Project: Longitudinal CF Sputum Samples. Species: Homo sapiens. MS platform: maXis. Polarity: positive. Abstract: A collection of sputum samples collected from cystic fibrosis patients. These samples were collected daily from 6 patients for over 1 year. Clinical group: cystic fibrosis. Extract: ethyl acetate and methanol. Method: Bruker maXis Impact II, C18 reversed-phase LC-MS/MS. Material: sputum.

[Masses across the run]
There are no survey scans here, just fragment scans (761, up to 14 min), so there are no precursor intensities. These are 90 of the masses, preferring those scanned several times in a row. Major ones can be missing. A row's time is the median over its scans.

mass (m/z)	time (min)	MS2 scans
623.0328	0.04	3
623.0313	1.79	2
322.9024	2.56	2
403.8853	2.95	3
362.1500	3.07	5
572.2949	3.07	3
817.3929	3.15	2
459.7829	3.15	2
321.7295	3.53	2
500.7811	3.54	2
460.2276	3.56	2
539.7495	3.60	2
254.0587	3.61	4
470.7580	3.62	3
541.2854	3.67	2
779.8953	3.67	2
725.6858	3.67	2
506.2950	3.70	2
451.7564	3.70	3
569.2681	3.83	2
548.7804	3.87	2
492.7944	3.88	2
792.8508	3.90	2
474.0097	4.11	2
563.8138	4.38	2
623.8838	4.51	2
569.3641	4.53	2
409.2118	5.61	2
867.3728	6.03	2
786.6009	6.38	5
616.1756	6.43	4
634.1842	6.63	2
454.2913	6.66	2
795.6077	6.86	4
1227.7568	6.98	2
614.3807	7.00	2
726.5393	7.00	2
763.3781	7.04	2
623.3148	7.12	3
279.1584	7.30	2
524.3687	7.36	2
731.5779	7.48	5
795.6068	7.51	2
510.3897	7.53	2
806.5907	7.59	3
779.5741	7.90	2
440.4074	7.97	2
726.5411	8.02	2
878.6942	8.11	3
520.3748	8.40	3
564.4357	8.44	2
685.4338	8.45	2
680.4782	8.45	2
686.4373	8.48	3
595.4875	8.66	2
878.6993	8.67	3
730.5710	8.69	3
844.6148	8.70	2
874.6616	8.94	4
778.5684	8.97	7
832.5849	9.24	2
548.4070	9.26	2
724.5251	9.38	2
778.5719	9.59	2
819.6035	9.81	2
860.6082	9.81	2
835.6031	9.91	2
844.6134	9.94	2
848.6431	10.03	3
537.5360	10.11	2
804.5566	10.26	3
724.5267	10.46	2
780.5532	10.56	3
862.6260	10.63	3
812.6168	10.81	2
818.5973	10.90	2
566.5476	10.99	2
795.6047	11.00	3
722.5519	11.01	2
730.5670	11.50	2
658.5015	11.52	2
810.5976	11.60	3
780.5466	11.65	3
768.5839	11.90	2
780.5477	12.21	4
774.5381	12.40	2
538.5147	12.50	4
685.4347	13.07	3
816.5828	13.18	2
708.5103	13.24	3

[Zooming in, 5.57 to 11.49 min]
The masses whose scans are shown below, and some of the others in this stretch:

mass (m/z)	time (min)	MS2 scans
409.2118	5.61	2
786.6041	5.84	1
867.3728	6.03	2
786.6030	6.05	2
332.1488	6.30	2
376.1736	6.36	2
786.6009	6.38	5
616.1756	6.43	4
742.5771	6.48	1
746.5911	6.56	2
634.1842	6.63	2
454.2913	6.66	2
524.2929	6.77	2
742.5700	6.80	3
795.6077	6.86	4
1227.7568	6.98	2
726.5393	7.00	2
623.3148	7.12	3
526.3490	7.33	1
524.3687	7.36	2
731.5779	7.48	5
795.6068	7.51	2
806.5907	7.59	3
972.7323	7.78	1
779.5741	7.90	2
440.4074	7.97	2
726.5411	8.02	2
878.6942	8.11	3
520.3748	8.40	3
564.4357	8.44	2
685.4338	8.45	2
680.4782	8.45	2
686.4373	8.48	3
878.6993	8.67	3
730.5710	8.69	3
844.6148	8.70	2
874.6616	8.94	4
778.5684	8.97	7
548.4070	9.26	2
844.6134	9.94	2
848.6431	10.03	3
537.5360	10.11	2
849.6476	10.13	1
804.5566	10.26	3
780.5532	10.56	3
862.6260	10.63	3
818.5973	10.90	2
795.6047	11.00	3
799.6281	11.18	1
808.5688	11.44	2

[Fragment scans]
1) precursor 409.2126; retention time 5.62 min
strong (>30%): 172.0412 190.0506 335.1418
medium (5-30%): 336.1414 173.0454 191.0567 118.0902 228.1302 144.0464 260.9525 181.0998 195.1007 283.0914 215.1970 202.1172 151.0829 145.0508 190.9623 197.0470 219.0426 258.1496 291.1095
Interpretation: Ion formula probably C24H29N2O4+. This scan alone may not settle the call. Much of the strong signal is not assigned to this ion.

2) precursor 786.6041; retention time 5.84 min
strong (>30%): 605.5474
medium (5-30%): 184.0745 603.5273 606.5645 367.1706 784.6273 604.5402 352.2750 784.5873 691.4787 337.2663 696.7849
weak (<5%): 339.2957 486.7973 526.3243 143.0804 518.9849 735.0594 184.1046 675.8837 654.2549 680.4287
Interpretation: Ion formula probably C44H85NO8P+. This scan alone may not settle the call. (p = 0.90).
Peak assignments:
  605.5474: C39H73O4+
  606.5645: C42H72NO+

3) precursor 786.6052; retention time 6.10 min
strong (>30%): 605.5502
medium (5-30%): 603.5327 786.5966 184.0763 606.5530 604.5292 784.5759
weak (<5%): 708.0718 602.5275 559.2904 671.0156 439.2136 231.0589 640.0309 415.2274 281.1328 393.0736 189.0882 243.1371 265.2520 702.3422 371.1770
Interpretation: Ion formula probably C44H85NO8P+. This scan alone may not settle the call. (p = 0.75).
Peak assignments:
  603.5327: C39H71O4+
  604.5292: C38H70NO4+
  605.5502: C39H73O4+
  786.5966: C44H85NO8P+ (precursor)

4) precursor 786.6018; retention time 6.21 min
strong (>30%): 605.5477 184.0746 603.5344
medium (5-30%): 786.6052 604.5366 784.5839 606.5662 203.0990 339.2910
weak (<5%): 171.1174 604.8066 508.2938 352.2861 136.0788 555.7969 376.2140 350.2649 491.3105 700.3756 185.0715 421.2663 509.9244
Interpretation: Ion formula probably C44H85NO8P+. This scan alone may not settle the call. (p = 0.82).
Peak assignments:
  171.1174: C13H15+
  603.5344: C39H71O4+
  605.5477: C39H73O4+
  786.6052: C44H85NO8P+ (precursor)

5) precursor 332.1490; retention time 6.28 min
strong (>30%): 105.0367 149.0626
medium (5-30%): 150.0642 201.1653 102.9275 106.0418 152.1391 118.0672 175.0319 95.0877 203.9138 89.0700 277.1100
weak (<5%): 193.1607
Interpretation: The ion is C18H22NO5+. This scan alone may not settle the call. Much of the strong signal is not assigned to this ion.

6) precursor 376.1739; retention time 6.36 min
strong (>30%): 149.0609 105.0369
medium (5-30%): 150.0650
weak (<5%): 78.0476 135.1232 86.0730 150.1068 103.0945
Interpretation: The ion is C20H26NO6+. This scan alone may not settle the call.

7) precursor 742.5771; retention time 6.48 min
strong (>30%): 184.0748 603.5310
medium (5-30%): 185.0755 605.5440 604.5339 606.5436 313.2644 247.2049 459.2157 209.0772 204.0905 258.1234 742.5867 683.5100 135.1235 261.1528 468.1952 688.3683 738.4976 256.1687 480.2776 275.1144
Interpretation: Likely the lipid PC O-34:3 (C42H80NO7P, [M+H]+). This scan alone may not settle the call. (p = 0.76).
Peak assignments:
  247.2049: C17H27O+
  258.1234: C12H21NO3P+
  603.5310: C39H71O4+
  606.5436: C38H72NO4+

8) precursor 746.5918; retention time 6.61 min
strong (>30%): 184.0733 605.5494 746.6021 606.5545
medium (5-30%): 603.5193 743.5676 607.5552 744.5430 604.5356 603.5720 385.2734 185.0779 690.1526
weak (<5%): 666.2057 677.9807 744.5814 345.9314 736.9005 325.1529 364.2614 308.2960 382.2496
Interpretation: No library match. Tentative formulas, best first: C45H80NO7+ 0.34.

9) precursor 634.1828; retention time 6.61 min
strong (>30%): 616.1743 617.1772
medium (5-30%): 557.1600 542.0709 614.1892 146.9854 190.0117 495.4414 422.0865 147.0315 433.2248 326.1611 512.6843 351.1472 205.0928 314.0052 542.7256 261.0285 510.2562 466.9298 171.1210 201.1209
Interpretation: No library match. Tentative formulas, best first: C32H32N3O9S+ 0.10; C35H33KNO8+ 0.08. Losses from the precursor: H2O to 616.1743.

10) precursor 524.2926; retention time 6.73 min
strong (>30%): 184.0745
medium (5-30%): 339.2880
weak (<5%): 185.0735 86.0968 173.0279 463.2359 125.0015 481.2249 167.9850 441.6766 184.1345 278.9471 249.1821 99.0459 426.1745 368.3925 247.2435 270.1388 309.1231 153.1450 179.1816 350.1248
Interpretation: A weak lead: LPS 18:1, C24H46NO9P, [M+H]+. This scan alone may not settle the call. (p = 0.69).
Peak assignments:
  339.2880: C21H39O3+

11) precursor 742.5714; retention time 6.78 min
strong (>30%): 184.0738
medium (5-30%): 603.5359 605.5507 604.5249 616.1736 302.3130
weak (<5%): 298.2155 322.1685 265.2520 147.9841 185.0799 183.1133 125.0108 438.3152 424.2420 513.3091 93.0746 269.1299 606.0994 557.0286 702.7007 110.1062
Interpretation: Likely the lipid PC O-34:3 (C42H80NO7P, [M+H]+). (p = 0.75).
Peak assignments:
  603.5359: C39H71O4+
  605.5507: C39H73O4+

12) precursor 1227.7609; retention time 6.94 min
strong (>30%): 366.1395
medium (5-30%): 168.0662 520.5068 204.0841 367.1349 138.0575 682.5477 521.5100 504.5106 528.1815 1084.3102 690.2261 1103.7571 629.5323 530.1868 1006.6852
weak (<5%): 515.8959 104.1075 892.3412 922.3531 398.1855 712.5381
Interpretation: Ion formula probably C60H111N2O23+. This scan alone may not settle the call. (p = 0.73).
Peak assignments:
  104.1075: C5H14NO+
  168.0662: C8H10NO3+
  366.1395: C14H24NO10+
  504.5106: C34H66NO+
  712.5381: C40H74NO9+
  1006.6852: C49H100NO19+
Possible structures for C60H110N2O23 [M+H]+ (probability):
  Gb4Cer d18:1/16:0, CCCCCCCCCCCCCC=CC(O)C(COC1OC(CO)C(OC2OC(CO)C(OC3OC(CO)C(O)C(OC4OC(CO)C(O)C(O)C4NC(C)=O)C3O)C(O)C2O)C(O)C1O)NC(=O)CCCCCCCCCCCCCCC, p=0.09
  GA1 d18:1/16:0, CCCCCCCCCCCCCC=CC(O)C(COC1OC(CO)C(OC2OC(CO)C(OC3OC(CO)C(O)C(OC4OC(CO)C(O)C(O)C4O)C3NC(C)=O)C(O)C2O)C(O)C1O)NC(=O)CCCCCCCCCCCCCCC, p=0.06
  GA1 d20:1/14:0, CCCCCCCCCCCCCCCC=CC(O)C(COC1OC(CO)C(OC2OC(CO)C(OC3OC(CO)C(O)C(OC4OC(CO)C(O)C(O)C4O)C3NC(C)=O)C(O)C2O)C(O)C1O)NC(=O)CCCCCCCCCCCCC, p=0.04
  not listed, p=0.81

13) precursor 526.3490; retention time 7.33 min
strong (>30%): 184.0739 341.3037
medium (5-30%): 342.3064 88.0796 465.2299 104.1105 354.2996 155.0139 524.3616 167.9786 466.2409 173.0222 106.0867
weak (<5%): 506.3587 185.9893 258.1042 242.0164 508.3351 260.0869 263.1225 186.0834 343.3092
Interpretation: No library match. Tentative formulas, best first: C25H53NO8P+ 0.73. The first would be C25H52NO8P as [M+H]+. Under C25H53NO8P+: fragments: 354.2996 C21H40NO3+, 341.3037 C21H41O3+, 106.0867 C4H12NO2+.

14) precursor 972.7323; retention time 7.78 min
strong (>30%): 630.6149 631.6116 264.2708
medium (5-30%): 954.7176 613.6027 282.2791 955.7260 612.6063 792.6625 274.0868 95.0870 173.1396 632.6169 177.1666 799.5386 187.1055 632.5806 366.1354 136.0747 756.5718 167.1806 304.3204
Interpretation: Lipid Hex2Cer 42:2;O2 (C54H101NO13, [M+H]+); chains and positions are not fixed. (p = 0.90).
Peak assignments:
  136.0747: C8H10NO+
  274.0868: C18H12NO2+
  282.2791: C18H36NO+
  612.6063: C42H78NO+
  630.6149: C42H80NO2+
  632.5806: C37H78NO6+
  954.7176: C54H100NO12+

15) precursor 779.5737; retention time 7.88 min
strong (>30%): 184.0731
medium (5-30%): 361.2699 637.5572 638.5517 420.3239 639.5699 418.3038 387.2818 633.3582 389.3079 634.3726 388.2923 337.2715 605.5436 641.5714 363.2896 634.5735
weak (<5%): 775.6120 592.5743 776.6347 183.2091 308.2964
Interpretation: Ion formula probably C45H81NO7P+. The selected precursor is its M+1 isotope peak. (p = 0.59)

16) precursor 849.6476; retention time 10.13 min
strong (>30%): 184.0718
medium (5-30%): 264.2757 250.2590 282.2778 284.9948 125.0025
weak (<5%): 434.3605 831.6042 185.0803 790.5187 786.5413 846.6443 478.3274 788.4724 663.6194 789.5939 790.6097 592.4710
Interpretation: Likely the lipid SM 44:6;O3 (C49H89N2O7P, [M+H]+). (p = 0.76).
Peak assignments:
  185.0803: C9H13O4+
  282.2778: C18H36NO+
  434.3605: C27H48NO3+
  478.3274: C24H49NO6P+

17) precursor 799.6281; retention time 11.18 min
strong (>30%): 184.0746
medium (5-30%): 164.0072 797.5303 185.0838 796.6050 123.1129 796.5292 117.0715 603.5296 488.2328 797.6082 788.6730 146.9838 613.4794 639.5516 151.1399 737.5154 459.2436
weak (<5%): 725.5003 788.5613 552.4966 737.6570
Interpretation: Ion formula probably C45H88N2O7P+. (p = 0.75).
Peak assignments:
  146.9838: C4H4O4P+
  552.4966: C34H66NO4+

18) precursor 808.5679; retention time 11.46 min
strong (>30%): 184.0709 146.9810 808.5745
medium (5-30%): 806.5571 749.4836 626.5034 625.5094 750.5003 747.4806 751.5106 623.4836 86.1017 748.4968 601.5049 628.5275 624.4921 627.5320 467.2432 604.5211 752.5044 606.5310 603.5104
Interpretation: Ion C42H83NO11P+, likely [M+H]+ of C42H82NO11P; structure open. (p = 0.75). Class: Glycerophospholipids.
Peak assignments:
  603.5104: C35H72O5P+
  623.4836: C37H67O7+
  627.5320: C41H71O4+
  628.5275: C40H70NO4+
  751.5106: C39H76O11P+
  752.5044: C38H75NO11P+
  808.5745: C42H83NO11P+ (precursor)
Possible structures (probability):
  CCCCCCCCCCCCCCCC(=O)OCC(COP(=O)([O-])OCC[N+](C)(C)C)OC(=O)CCCCCCCC1OOC(CCCCCCCC)O1 as [M+H]+, p=0.48
  CCCCCCCCCCCCCCCC(=O)OCC(COP(=O)(O)OCC[N+](C)(C)C)OC(=O)CCCCCCCC1OOOC1CCCCCCCC as [M]+, p=0.04
  not listed, p=0.48

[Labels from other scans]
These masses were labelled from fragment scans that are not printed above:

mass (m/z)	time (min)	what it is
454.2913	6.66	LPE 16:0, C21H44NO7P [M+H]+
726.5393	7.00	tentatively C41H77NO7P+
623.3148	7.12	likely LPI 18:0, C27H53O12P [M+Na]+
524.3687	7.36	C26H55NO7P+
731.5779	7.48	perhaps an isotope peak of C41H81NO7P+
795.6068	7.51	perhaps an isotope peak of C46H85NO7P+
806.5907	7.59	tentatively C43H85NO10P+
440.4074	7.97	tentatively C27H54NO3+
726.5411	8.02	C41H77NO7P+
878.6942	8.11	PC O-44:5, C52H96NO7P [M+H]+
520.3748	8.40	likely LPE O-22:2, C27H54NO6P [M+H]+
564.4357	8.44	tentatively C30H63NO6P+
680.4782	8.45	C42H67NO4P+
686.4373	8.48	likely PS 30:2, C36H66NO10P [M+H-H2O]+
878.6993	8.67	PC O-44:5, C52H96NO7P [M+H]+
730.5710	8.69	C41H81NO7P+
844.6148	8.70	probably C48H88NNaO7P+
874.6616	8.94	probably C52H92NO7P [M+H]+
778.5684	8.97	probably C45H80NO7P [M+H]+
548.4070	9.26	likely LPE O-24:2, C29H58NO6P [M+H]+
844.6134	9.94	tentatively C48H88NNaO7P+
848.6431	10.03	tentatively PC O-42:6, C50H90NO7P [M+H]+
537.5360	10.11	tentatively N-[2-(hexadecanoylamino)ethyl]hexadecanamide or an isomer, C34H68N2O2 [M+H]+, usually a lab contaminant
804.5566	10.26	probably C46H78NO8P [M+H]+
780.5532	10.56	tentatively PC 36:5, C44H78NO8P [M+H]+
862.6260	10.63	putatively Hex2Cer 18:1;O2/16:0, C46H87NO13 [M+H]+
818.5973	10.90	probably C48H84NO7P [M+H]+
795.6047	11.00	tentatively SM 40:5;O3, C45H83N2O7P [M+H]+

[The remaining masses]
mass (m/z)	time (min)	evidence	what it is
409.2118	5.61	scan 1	tentatively C24H29N2O4+ (the spectrum may be mixed)
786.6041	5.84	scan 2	tentatively C44H85NO8P+
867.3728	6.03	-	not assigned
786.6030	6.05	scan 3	tentatively C44H85NO8P+
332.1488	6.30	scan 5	probably C18H22NO5+ (the spectrum may be mixed)
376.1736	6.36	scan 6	probably C20H26NO6+
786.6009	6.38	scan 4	tentatively C44H85NO8P+
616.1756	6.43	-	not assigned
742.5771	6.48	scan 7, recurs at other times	likely PC O-34:3, C42H80NO7P [M+H]+ (perhaps background, or a peak's tail)
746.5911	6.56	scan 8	not assigned
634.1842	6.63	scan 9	not assigned
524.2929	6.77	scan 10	tentatively LPS 18:1, C24H46NO9P [M+H]+
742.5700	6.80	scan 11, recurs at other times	likely PC O-34:3, C42H80NO7P [M+H]+ (perhaps background, or a peak's tail)
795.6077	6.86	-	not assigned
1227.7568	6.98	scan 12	tentatively C60H111N2O23+
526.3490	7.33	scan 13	not assigned
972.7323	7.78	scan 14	Hex2Cer 42:2;O2, C54H101NO13 [M+H]+
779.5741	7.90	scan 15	perhaps an isotope peak of C45H81NO7P+
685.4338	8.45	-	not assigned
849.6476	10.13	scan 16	likely SM 44:6;O3, C49H89N2O7P [M+H]+
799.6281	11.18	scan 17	tentatively C45H88N2O7P+
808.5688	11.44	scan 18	probably C42H82NO11P [M+H]+